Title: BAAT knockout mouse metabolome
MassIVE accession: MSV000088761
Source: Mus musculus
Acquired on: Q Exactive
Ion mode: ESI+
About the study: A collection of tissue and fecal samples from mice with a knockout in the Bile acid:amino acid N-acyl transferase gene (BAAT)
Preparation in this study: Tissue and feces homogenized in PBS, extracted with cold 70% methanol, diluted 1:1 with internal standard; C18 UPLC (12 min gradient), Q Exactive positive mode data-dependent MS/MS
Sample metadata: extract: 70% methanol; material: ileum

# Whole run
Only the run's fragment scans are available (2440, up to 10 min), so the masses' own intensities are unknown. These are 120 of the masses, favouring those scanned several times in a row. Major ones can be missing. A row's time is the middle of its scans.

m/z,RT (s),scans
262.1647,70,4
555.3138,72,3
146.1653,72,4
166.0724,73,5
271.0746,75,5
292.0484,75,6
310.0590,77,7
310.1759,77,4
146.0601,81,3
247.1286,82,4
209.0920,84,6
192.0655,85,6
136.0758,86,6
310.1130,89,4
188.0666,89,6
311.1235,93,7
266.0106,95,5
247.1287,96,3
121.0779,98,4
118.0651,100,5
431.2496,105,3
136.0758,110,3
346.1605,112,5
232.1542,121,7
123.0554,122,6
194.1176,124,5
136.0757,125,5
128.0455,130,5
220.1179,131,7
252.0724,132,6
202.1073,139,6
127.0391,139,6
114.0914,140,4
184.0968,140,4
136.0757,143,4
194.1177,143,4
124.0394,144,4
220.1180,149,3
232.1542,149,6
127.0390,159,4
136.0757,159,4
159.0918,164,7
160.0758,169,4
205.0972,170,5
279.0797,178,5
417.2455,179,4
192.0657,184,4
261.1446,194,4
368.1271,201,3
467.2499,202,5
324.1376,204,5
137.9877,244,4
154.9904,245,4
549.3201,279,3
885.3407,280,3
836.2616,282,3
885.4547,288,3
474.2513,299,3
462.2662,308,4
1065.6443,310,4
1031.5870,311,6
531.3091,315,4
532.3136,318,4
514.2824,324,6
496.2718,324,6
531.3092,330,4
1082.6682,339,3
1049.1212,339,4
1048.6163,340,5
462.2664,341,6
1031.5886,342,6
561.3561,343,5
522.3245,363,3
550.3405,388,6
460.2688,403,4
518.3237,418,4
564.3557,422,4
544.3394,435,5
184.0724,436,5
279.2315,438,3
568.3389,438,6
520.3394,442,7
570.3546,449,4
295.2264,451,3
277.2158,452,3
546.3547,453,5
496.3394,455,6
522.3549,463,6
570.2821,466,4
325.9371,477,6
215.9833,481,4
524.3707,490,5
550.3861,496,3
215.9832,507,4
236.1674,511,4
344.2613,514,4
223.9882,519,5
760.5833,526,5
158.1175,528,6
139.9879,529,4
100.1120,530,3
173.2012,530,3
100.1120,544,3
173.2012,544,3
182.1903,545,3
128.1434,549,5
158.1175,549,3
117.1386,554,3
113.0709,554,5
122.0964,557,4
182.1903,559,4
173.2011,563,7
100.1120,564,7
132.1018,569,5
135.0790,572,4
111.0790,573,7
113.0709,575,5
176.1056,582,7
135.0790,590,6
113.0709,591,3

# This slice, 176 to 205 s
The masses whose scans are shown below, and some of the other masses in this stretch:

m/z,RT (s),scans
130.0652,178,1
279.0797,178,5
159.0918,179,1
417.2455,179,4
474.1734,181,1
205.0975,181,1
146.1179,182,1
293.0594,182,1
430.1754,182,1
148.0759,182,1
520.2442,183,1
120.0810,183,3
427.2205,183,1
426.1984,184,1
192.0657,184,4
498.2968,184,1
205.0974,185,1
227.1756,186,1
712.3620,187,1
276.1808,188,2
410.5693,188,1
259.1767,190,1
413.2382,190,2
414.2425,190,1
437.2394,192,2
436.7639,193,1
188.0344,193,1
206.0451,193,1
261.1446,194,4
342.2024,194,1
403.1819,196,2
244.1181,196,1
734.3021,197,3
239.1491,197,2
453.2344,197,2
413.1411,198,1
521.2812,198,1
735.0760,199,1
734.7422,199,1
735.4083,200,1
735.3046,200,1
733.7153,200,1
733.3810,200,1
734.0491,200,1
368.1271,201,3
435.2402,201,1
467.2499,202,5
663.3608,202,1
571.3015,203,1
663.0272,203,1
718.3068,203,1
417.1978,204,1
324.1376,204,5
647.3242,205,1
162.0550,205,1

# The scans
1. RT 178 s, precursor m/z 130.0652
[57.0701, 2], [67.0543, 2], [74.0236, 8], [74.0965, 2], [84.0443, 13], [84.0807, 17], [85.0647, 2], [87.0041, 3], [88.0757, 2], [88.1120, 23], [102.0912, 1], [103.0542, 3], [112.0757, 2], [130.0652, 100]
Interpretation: Ion formula C9H8N+; adduct and structure open. Another ion of the same compound would help confirm this.

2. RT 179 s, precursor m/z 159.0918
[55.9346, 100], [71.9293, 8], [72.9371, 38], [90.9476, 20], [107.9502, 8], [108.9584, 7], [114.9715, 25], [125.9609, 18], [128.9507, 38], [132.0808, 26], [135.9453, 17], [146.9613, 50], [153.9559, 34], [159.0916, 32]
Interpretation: Likely inorganic or metal-containing ion.

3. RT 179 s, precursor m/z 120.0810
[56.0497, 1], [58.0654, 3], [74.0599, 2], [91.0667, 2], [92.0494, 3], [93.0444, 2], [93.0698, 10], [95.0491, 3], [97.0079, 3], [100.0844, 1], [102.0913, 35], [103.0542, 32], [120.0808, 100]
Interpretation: Ion formula C8H10N+; adduct and structure open. A better scan would help confirm this.
Assigned peaks: 120.0808 C8H10N+ (precursor); 103.0542 C8H7+; 93.0698 C7H9+; 92.0494 C6H6N+

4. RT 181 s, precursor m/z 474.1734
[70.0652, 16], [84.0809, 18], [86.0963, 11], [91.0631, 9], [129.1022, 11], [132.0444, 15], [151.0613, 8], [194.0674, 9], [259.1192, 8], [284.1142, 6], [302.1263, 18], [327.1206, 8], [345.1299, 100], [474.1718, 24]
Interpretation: [M+H]+ of C20H23N7O7; best candidate, uncertain: Folinic acid, Nc1nc(=O)c2c([nH]1)NCC(CNc1ccc(C(=O)NC(CCC(=O)O)C(=O)O)cc1)N2C=O.
Possible structures for C20H23N7O7 [M+H]+ (probability): Folinic acid, Nc1nc(=O)c2c([nH]1)NCC(CNc1ccc(C(=O)NC(CCC(=O)O)C(=O)O)cc1)N2C=O (0.70); other (0.30)
Assigned peaks: 474.1718 C20H24N7O7+ (precursor); 345.1299 C15H17N6O4+; 327.1206 C15H15N6O3+; 284.1142 C14H14N5O2+; 259.1192 C13H15N4O2+; 194.0674 C7H8N5O2+; 151.0613 C6H7N4O+; 132.0444 C8H6NO+; 129.1022 C6H13N2O+; 86.0963 C5H12N+; 84.0809 C5H10N+; 70.0652 C4H8N+

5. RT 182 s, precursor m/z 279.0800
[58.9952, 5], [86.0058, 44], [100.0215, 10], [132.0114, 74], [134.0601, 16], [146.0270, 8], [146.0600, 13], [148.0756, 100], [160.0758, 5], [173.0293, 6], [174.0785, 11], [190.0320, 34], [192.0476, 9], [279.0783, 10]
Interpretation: [M+H]+ of C13H14N2O3S, probably O=C(O)C1CSC(Cc2c[nH]c3ccc(O)cc23)N1. Class: Carboxylic acids and derivatives.
Possible structures for C13H14N2O3S [M+H]+ (probability): O=C(O)C1CSC(Cc2c[nH]c3ccc(O)cc23)N1 (0.71); other (0.29)
Assigned peaks: 279.0783 C13H15N2O3S+ (precursor); 192.0476 C10H10NOS+; 190.0320 C10H8NOS+; 174.0785 C10H10N2O+•; 160.0758 C10H10NO+; 148.0756 C9H10NO+ (piece *Cc1c[nH]c2ccc(O)cc12); 146.0600 C9H8NO+ (piece *Cc1c[nH]c2ccc(O)cc12); 146.0270 C5H8NO2S+ (piece *CC1NC(C(=O)O)CS1); 134.0601 C8H8NO+ (piece *c1c[nH]c2ccc(O)cc12); 132.0114 C4H6NO2S+ (piece *C1NC(C(=O)O)CS1); 100.0215 C4H6NS+; 86.0058 C3H4NS+; 58.9952 C2H3S+

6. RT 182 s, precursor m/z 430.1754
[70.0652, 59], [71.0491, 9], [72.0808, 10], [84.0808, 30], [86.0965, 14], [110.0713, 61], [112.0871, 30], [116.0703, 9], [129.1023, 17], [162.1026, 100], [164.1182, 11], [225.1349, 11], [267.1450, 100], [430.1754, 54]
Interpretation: Fragments with one fitting formula: 164.1182 C9H14N3+, 162.1026 C9H12N3+, 129.1023 C6H13N2O+, 116.0703 C5H10NO2+, 112.0871 C5H10N3+, 110.0713 C5H8N3+, 86.0965 C5H12N+, 84.0808 C5H10N+, 72.0808 C4H10N+, 71.0491 C4H7O+, 70.0652 C4H8N+. Possible markers: 110.0713 (histidine immonium), 84.0808 (lysine or pipecolate immonium), 70.0652 (proline immonium). Tentative formulas, best first: C17H28N5O6S+ 0.32. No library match.

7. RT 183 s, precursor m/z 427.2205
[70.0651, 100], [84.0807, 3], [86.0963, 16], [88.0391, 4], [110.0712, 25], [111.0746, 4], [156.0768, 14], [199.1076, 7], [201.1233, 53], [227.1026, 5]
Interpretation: Fragments with one fitting formula: 156.0768 C6H10N3O2+, 110.0712 C5H8N3+, 86.0963 C5H12N+, 70.0651 C4H8N+. Possible markers: 110.0712 (histidine immonium), 86.0963 (leucine or isoleucine immonium), 70.0651 (proline immonium). No formula scored well. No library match.

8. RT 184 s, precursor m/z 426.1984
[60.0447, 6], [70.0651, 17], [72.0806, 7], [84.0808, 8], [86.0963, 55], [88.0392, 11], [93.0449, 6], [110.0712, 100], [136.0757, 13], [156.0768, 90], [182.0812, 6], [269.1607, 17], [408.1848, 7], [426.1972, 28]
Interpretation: Fragments with one fitting formula: 156.0768 C6H10N3O2+, 136.0757 C8H10NO+, 110.0712 C5H8N3+, 93.0449 C5H5N2+, 88.0392 C3H6NO2+, 86.0963 C5H12N+, 84.0808 C5H10N+, 72.0806 C4H10N+, 70.0651 C4H8N+, 60.0447 C2H6NO+. Possible markers: 110.0712 (histidine immonium), 86.0963 (leucine or isoleucine immonium), 70.0651 (proline immonium). Tentative formulas, best first: C18H28N5O7+ 0.45. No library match.

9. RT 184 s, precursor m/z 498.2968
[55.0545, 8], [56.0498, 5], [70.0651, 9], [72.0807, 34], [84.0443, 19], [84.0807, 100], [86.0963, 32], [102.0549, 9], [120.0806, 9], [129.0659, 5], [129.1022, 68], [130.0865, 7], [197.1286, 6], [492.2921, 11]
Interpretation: Fragments with one fitting formula: 130.0865 C6H12NO2+, 129.1022 C6H13N2O+, 129.0659 C5H9N2O2+, 120.0806 C8H10N+, 102.0549 C4H8NO2+, 86.0963 C5H12N+, 84.0807 C5H10N+, 84.0443 C4H6NO+, 72.0807 C4H10N+, 70.0651 C4H8N+, 55.0545 C4H7+. Possible markers: 86.0963 (leucine or isoleucine immonium), 84.0807 (lysine or pipecolate immonium), 84.0443 (glutamate or glutamine fragment). No formula scored well. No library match.

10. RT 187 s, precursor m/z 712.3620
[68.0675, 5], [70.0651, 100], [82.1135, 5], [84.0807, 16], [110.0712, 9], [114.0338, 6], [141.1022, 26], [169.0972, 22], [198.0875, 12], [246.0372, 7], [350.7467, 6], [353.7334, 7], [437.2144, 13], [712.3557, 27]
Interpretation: Fragments with one fitting formula: 169.0972 C8H13N2O2+, 141.1022 C7H13N2O+, 110.0712 C5H8N3+, 84.0807 C5H10N+, 70.0651 C4H8N+. Possible markers: 84.0807 (lysine or pipecolate immonium), 70.0651 (proline immonium). No formula scored well. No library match.

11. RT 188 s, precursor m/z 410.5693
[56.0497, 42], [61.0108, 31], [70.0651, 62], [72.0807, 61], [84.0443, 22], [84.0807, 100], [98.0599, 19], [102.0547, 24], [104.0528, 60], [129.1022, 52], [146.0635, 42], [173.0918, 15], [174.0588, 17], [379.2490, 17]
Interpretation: Fragments with one fitting formula: 173.0918 C7H13N2O3+, 129.1022 C6H13N2O+, 102.0547 C4H8NO2+, 98.0599 C5H8NO+, 84.0807 C5H10N+, 84.0443 C4H6NO+, 72.0807 C4H10N+, 70.0651 C4H8N+, 56.0497 C3H6N+. Possible markers: 84.0807 (lysine or pipecolate immonium), 84.0443 (glutamate or glutamine fragment), 70.0651 (proline immonium). No formula scored well. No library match.

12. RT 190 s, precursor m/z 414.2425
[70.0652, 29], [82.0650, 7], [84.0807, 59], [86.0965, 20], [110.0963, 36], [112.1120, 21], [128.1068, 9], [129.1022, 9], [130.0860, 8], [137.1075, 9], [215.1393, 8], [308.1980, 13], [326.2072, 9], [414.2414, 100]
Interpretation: Fragments with one fitting formula: 137.1075 C8H13N2+, 130.0860 C6H12NO2+, 129.1022 C6H13N2O+, 128.1068 C7H14NO+, 112.1120 C7H14N+, 110.0963 C7H12N+, 86.0965 C5H12N+, 84.0807 C5H10N+, 82.0650 C5H8N+, 70.0652 C4H8N+. Possible markers: 86.0965 (leucine or isoleucine immonium), 84.0807 (lysine or pipecolate immonium), 70.0652 (proline immonium). No formula scored well. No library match.

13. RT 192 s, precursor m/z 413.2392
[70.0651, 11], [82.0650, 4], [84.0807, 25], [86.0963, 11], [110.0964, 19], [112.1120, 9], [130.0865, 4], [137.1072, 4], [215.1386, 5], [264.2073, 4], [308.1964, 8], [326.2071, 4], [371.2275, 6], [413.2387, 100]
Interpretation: Ion formula probably C19H33N4O6+.
Assigned peaks: 413.2387 C19H33N4O6+ (precursor); 371.2275 C17H31N4O5+; 326.2071 C16H28N3O4+; 308.1964 C16H26N3O3+; 264.2073 C15H26N3O+; 215.1386 C10H19N2O3+; 137.1072 C8H13N2+; 130.0865 C6H12NO2+; 112.1120 C7H14N+; 110.0964 C7H12N+; 86.0963 C5H12N+; 84.0807 C5H10N+; 82.0650 C5H8N+; 70.0651 C4H8N+

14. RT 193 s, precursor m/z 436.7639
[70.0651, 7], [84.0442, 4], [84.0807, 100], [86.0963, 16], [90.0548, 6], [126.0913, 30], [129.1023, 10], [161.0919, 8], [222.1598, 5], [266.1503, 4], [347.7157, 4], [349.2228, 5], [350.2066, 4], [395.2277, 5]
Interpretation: Fragments with one fitting formula: 161.0919 C6H13N2O3+, 129.1023 C6H13N2O+, 126.0913 C7H12NO+, 90.0548 C3H8NO2+, 86.0963 C5H12N+, 84.0807 C5H10N+, 70.0651 C4H8N+. Possible markers: 86.0963 (leucine or isoleucine immonium), 84.0807 (lysine or pipecolate immonium). No formula scored well. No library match.

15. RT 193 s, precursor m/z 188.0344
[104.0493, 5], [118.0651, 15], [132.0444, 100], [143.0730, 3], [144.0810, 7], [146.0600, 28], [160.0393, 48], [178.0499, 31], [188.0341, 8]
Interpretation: Likely calcium adduct ion: CaC4H10N3O3+.

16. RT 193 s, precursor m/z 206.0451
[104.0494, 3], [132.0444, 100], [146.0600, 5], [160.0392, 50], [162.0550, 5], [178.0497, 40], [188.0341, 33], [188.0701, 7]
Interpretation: [M+H]+ of C10H7NO4; best candidate, uncertain: xanthurenic acid, O=C(O)c1cc(O)c2cccc(O)c2n1.
Possible structures for C10H7NO4 [M+H]+ (probability): xanthurenic acid, O=C(O)c1cc(O)c2cccc(O)c2n1 (0.64); other (0.36)
Assigned peaks: 188.0341 C10H6NO3+; 178.0497 C9H8NO3+; 162.0550 C9H8NO2+; 160.0392 C9H6NO2+; 132.0444 C8H6NO+

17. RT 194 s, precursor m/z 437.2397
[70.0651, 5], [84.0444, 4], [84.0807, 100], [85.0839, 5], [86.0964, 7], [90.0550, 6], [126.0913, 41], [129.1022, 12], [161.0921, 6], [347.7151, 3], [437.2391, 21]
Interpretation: Fragments with one fitting formula: 161.0921 C6H13N2O3+, 129.1022 C6H13N2O+, 126.0913 C7H12NO+, 90.0550 C3H8NO2+, 86.0964 C5H12N+, 84.0807 C5H10N+, 70.0651 C4H8N+. Possible markers: 84.0807 (lysine or pipecolate immonium). Tentative formulas, best first: C21H33N4O6+ 0.09. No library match.

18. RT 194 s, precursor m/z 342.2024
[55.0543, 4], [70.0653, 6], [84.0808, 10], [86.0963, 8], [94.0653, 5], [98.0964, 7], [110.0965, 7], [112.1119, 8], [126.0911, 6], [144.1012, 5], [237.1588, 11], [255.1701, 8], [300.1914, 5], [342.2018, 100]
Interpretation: Likely formula C16H27N3O5 ([M+H]+, ion C16H28N3O5+). Class: Carboxylic acids and derivatives. A better scan would help confirm this.
Possible structures for C16H27N3O5 [M+H]+ (probability): CCC(C)C(NC(=O)C1CC(O)CN1C(=O)C1CCCN1)C(=O)O (in silico) (0.07); CC(C)CC(NC(=O)C1CC(O)CN1C(=O)C1CCCN1)C(=O)O (in silico) (0.04); other (0.89)
Assigned peaks: 342.2018 C16H28N3O5+ (precursor); 300.1914 C14H26N3O4+; 255.1701 C13H23N2O3+; 237.1588 C13H21N2O2+; 144.1012 C7H14NO2+; 126.0911 C7H12NO+; 112.1119 C7H14N+; 110.0965 C7H12N+; 98.0964 C6H12N+; 94.0653 C6H8N+; 86.0963 C5H12N+; 84.0808 C5H10N+; 70.0653 C4H8N+; 55.0543 C4H7+

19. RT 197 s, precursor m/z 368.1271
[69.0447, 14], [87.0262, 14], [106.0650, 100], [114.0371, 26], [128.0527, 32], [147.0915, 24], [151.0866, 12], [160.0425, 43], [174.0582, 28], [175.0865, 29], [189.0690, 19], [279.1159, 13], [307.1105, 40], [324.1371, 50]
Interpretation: [M+H]+ of C16H21N3O5S; a weak lead is CC1(C)SC(C(NC(=O)C(N)c2ccccc2)C(=O)O)NC1C(=O)O or something close to it. Class: Carboxylic acids and derivatives.
Assigned peaks: 324.1371 C15H22N3O3S+; 307.1105 C15H19N2O3S+; 279.1159 C14H19N2O2S+; 175.0865 C10H11N2O+; 174.0582 C7H12NO2S+; 160.0425 C6H10NO2S+; 151.0866 C8H11N2O+; 147.0915 C9H11N2+; 128.0527 C6H10NS+; 114.0371 C5H8NS+; 106.0650 C7H8N+; 87.0262 C4H7S+; 69.0447 C3H5N2+

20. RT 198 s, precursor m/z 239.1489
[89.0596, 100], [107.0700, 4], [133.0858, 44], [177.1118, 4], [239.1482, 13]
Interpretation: [M+H]+ of C10H22O6, probably pentaethylene glycol, OCCOCCOCCOCCOCCO. Class: Organooxygen compounds.
Possible structures for C10H22O6 [M+H]+ (probability): pentaethylene glycol, OCCOCCOCCOCCOCCO (0.90); other (0.10)
Assigned peaks: 239.1482 C10H23O6+ (precursor); 133.0858 C6H13O3+ (piece *CCOCCOCCO); 107.0700 C4H11O3+ (piece *OCCOCCO); 89.0596 C4H9O2+ (piece *CCOCCO)

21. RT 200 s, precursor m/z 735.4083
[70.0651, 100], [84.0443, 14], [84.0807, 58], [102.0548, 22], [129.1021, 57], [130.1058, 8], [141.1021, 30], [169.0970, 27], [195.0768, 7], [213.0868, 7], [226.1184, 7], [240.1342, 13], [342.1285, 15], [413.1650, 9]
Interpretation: Fragments with one fitting formula: 169.0970 C8H13N2O2+, 141.1021 C7H13N2O+, 129.1021 C6H13N2O+, 102.0548 C4H8NO2+, 84.0807 C5H10N+, 84.0443 C4H6NO+, 70.0651 C4H8N+. Possible markers: 84.0807 (lysine or pipecolate immonium), 70.0651 (proline immonium). No formula scored well. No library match.

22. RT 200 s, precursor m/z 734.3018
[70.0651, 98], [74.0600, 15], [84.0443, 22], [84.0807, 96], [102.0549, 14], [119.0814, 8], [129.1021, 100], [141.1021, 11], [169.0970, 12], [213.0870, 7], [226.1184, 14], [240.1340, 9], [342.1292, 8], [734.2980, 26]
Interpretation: Likely formula C29H47N7O13S ([M+H]+, ion C29H48N7O13S+). Class: Polypeptides.
Possible structures for C29H47N7O13S [M+H]+ (probability): CSCCC(NC(=O)C(CC(=O)O)NC(=O)C1CCCN1C(=O)C(CCC(=O)O)NC(=O)C(CCCCN)NC(=O)C(N)CC(=O)O)C(=O)O (in silico) (0.10); CSCCC(NC(=O)C(CC(=O)O)NC(=O)C1CCCN1C(=O)C(CCC(=O)O)NC(=O)C(CC(=O)O)NC(=O)C(N)CCCCN)C(=O)O (in silico) (0.04); other (0.86)
Assigned peaks: 734.2980 C29H48N7O13S+ (precursor); 342.1292 C14H20N3O7+; 240.1340 C11H18N3O3+; 226.1184 C10H16N3O3+; 213.0870 C9H13N2O4+; 169.0970 C8H13N2O2+; 141.1021 C7H13N2O+; 129.1021 C6H13N2O+; 119.0814 C4H11N2O2+; 102.0549 C4H8NO2+; 84.0807 C5H10N+; 84.0443 C4H6NO+; 74.0600 C3H8NO+; 70.0651 C4H8N+

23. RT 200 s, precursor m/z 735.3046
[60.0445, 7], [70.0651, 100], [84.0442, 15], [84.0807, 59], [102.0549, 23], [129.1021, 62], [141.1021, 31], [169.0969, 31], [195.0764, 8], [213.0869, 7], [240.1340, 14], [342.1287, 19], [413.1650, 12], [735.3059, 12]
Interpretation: Likely formula C29H47N7O13S ([M+H]+, ion C29H48N7O13S+). Class: Polypeptides. The selected precursor is its M+1 isotope peak.

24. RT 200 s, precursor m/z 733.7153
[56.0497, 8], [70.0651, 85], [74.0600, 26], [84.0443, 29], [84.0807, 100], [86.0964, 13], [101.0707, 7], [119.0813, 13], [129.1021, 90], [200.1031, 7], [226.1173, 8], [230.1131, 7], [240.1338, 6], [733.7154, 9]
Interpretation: Fragments with one fitting formula: 129.1021 C6H13N2O+, 119.0813 C4H11N2O2+, 101.0707 C4H9N2O+, 86.0964 C5H12N+, 84.0807 C5H10N+, 84.0443 C4H6NO+, 74.0600 C3H8NO+, 70.0651 C4H8N+, 56.0497 C3H6N+. Possible markers: 84.0807 (lysine or pipecolate immonium), 84.0443 (glutamate or glutamine fragment), 70.0651 (proline immonium). Tentative formulas, best first: C47H93N2O3+ 0.28. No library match.

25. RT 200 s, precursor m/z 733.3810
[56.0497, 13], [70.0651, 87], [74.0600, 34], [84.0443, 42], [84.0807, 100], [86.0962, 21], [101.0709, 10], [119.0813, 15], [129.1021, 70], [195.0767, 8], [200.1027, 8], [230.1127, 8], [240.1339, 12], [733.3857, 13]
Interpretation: Fragments with one fitting formula: 129.1021 C6H13N2O+, 119.0813 C4H11N2O2+, 101.0709 C4H9N2O+, 86.0962 C5H12N+, 84.0807 C5H10N+, 84.0443 C4H6NO+, 74.0600 C3H8NO+, 70.0651 C4H8N+, 56.0497 C3H6N+. Possible markers: 86.0962 (leucine or isoleucine immonium), 84.0807 (lysine or pipecolate immonium), 84.0443 (glutamate or glutamine fragment). No formula scored well. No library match.

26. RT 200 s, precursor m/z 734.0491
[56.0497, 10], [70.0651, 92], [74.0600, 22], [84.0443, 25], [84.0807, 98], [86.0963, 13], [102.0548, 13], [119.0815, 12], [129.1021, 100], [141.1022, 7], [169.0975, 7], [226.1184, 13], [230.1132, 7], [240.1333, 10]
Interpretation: Fragments with one fitting formula: 169.0975 C8H13N2O2+, 141.1022 C7H13N2O+, 129.1021 C6H13N2O+, 119.0815 C4H11N2O2+, 102.0548 C4H8NO2+, 86.0963 C5H12N+, 84.0807 C5H10N+, 84.0443 C4H6NO+, 74.0600 C3H8NO+, 70.0651 C4H8N+, 56.0497 C3H6N+. Possible markers: 84.0807 (lysine or pipecolate immonium), 84.0443 (glutamate or glutamine fragment), 70.0651 (proline immonium). No formula scored well. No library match.

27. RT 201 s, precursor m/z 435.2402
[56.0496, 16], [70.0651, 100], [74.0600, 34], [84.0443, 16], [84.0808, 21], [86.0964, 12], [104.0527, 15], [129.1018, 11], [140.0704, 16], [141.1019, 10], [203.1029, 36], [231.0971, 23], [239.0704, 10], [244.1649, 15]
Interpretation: Fragments with one fitting formula: 141.1019 C7H13N2O+, 140.0704 C7H10NO2+, 129.1018 C6H13N2O+, 86.0964 C5H12N+, 84.0808 C5H10N+, 84.0443 C4H6NO+, 74.0600 C3H8NO+, 70.0651 C4H8N+, 56.0496 C3H6N+. Possible markers: 84.0808 (lysine or pipecolate immonium), 84.0443 (glutamate or glutamine fragment), 70.0651 (proline immonium). No formula scored well. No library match.

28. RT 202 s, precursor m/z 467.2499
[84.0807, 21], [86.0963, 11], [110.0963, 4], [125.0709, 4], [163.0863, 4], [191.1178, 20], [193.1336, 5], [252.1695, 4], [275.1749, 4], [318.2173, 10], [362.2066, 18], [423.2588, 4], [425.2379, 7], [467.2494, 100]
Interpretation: Ion formula probably C22H35N4O7+. Class: Carboxylic acids and derivatives.
Possible structures for C22H34N4O7 [M+H]+ (probability): CC(=O)NC(CCCCN=c1ccn(CCCCC(NC(C)=O)C(=O)O)c(C)c1O)C(=O)O (0.11); other (0.89)
Assigned peaks: 467.2494 C22H35N4O7+ (precursor); 425.2379 C20H33N4O6+; 423.2588 C21H35N4O5+; 362.2066 C19H28N3O4+; 318.2173 C18H28N3O2+; 275.1749 C16H23N2O2+; 252.1695 C13H22N3O2+; 193.1336 C11H17N2O+; 191.1178 C11H15N2O+; 163.0863 C9H11N2O+; 125.0709 C6H9N2O+; 110.0963 C7H12N+; 86.0963 C5H12N+; 84.0807 C5H10N+

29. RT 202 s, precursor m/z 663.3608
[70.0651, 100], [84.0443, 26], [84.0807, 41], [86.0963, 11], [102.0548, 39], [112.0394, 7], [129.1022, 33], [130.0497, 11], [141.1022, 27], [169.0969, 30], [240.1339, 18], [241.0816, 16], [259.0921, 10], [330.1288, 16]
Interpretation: Fragments with one fitting formula: 169.0969 C8H13N2O2+, 141.1022 C7H13N2O+, 130.0497 C5H8NO3+, 129.1022 C6H13N2O+, 112.0394 C5H6NO2+, 102.0548 C4H8NO2+, 86.0963 C5H12N+, 84.0807 C5H10N+, 84.0443 C4H6NO+, 70.0651 C4H8N+. Possible markers: 84.0807 (lysine or pipecolate immonium), 84.0443 (glutamate or glutamine fragment), 70.0651 (proline immonium). Tentative formulas, best first: C36H52N2NaO8+ 0.09. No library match.

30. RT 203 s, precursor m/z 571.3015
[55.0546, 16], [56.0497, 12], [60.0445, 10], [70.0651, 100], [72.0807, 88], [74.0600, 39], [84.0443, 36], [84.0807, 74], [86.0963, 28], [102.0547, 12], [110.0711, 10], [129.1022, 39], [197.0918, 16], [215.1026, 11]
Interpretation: Fragments with one fitting formula: 129.1022 C6H13N2O+, 110.0711 C5H8N3+, 102.0547 C4H8NO2+, 86.0963 C5H12N+, 84.0807 C5H10N+, 84.0443 C4H6NO+, 74.0600 C3H8NO+, 72.0807 C4H10N+, 70.0651 C4H8N+, 60.0445 C2H6NO+, 56.0497 C3H6N+, 55.0546 C4H7+. Possible markers: 86.0963 (leucine or isoleucine immonium), 84.0807 (lysine or pipecolate immonium), 84.0443 (glutamate or glutamine fragment). Tentative formulas, best first: C31H43N2O8+ 0.37. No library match.

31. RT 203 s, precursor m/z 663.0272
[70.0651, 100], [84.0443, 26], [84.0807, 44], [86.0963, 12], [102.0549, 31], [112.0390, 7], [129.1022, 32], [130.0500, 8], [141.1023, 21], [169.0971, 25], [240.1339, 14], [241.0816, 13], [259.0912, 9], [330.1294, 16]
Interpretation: Fragments with one fitting formula: 169.0971 C8H13N2O2+, 141.1023 C7H13N2O+, 130.0500 C5H8NO3+, 129.1022 C6H13N2O+, 112.0390 C5H6NO2+, 102.0549 C4H8NO2+, 86.0963 C5H12N+, 84.0807 C5H10N+, 84.0443 C4H6NO+, 70.0651 C4H8N+. Possible markers: 84.0807 (lysine or pipecolate immonium), 84.0443 (glutamate or glutamine fragment), 70.0651 (proline immonium). No formula scored well. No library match.

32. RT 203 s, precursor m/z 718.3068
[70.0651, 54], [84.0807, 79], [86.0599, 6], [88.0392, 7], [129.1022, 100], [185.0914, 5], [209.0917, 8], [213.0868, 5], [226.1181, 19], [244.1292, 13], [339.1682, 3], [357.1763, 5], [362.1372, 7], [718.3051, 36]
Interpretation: Ion formula probably C29H48N7O12S+.
Assigned peaks: 718.3051 C29H48N7O12S+ (precursor); 244.1292 C10H18N3O4+; 226.1181 C10H16N3O3+; 213.0868 C9H13N2O4+; 209.0917 C10H13N2O3+; 185.0914 C8H13N2O3+; 129.1022 C6H13N2O+; 88.0392 C3H6NO2+; 86.0599 C4H8NO+; 84.0807 C5H10N+; 70.0651 C4H8N+

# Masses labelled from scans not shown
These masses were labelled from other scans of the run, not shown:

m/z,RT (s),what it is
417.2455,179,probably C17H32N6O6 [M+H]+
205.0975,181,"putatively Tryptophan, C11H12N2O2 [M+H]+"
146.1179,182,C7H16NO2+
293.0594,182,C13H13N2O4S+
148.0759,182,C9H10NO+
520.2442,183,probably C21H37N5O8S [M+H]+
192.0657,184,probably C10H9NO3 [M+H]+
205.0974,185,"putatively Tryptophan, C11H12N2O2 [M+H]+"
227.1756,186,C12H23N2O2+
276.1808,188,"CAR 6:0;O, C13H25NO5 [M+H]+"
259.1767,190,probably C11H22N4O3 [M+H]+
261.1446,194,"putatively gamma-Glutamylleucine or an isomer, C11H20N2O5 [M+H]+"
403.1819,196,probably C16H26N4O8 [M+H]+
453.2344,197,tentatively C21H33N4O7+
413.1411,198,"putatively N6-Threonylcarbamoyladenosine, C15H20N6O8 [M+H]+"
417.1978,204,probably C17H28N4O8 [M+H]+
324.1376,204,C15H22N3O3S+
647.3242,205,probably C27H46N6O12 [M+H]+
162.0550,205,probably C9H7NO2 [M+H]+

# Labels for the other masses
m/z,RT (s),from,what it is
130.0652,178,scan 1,probably C9H8N+
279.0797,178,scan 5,"likely O=C(O)C1CSC(Cc2c[nH]c3ccc(O)cc23)N1, C13H14N2O3S [M+H]+"
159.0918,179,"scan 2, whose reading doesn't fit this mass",unknown
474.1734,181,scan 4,"tentatively Folinic acid, C20H23N7O7 [M+H]+"
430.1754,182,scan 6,unknown
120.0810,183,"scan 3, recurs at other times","probably C8H10N+ (perhaps background, or a peak's tail)"
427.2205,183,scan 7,unknown
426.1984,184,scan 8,unknown
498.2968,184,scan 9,unknown
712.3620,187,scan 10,unknown
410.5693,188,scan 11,unknown
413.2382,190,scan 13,tentatively C19H33N4O6+
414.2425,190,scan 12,unknown
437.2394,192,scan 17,unknown
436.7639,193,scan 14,unknown
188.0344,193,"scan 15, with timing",probably [M+H-H2O]+ of the molecule that gives 206.0451 (tentatively xanthurenic acid)
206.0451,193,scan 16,"tentatively xanthurenic acid, C10H7NO4 [M+H]+"
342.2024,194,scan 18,probably C16H27N3O5 [M+H]+
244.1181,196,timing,probably [M+H-NH3]+ of the molecule that gives 261.1446 (putatively gamma-Glutamylleucine or an isomer)
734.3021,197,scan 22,probably C29H47N7O13S [M+H]+
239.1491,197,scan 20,"likely pentaethylene glycol, C10H22O6 [M+H]+, usually a lab contaminant"
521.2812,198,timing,probably [2M+H]+ of the molecule that gives 261.1446 (putatively gamma-Glutamylleucine or an isomer)
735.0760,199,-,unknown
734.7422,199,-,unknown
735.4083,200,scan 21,unknown
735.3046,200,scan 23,perhaps an isotope peak of C29H48N7O13S+
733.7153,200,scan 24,unknown
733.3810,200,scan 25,unknown
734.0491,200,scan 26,unknown
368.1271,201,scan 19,"tentatively CC1(C)SC(C(NC(=O)C(N)c2ccccc2)C(=O)O)NC1C(=O)O or an isomer, C16H21N3O5S [M+H]+"
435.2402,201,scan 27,unknown
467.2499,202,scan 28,tentatively C22H35N4O7+
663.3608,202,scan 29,unknown
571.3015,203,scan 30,unknown
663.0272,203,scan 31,unknown
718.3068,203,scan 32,tentatively C29H48N7O12S+

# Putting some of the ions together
- At 193 s, 2 masses probably come from one molecule, tentatively xanthurenic acid (C10H7NO4): 206.0451 [M+H]+ and 188.0344 [M+H-H2O]+.
- At 194 s, 3 masses probably come from one molecule, putatively gamma-Glutamylleucine or an isomer (C11H20N2O5): 261.1446 [M+H]+, 521.2812 [2M+H]+ and 244.1181 [M+H-NH3]+.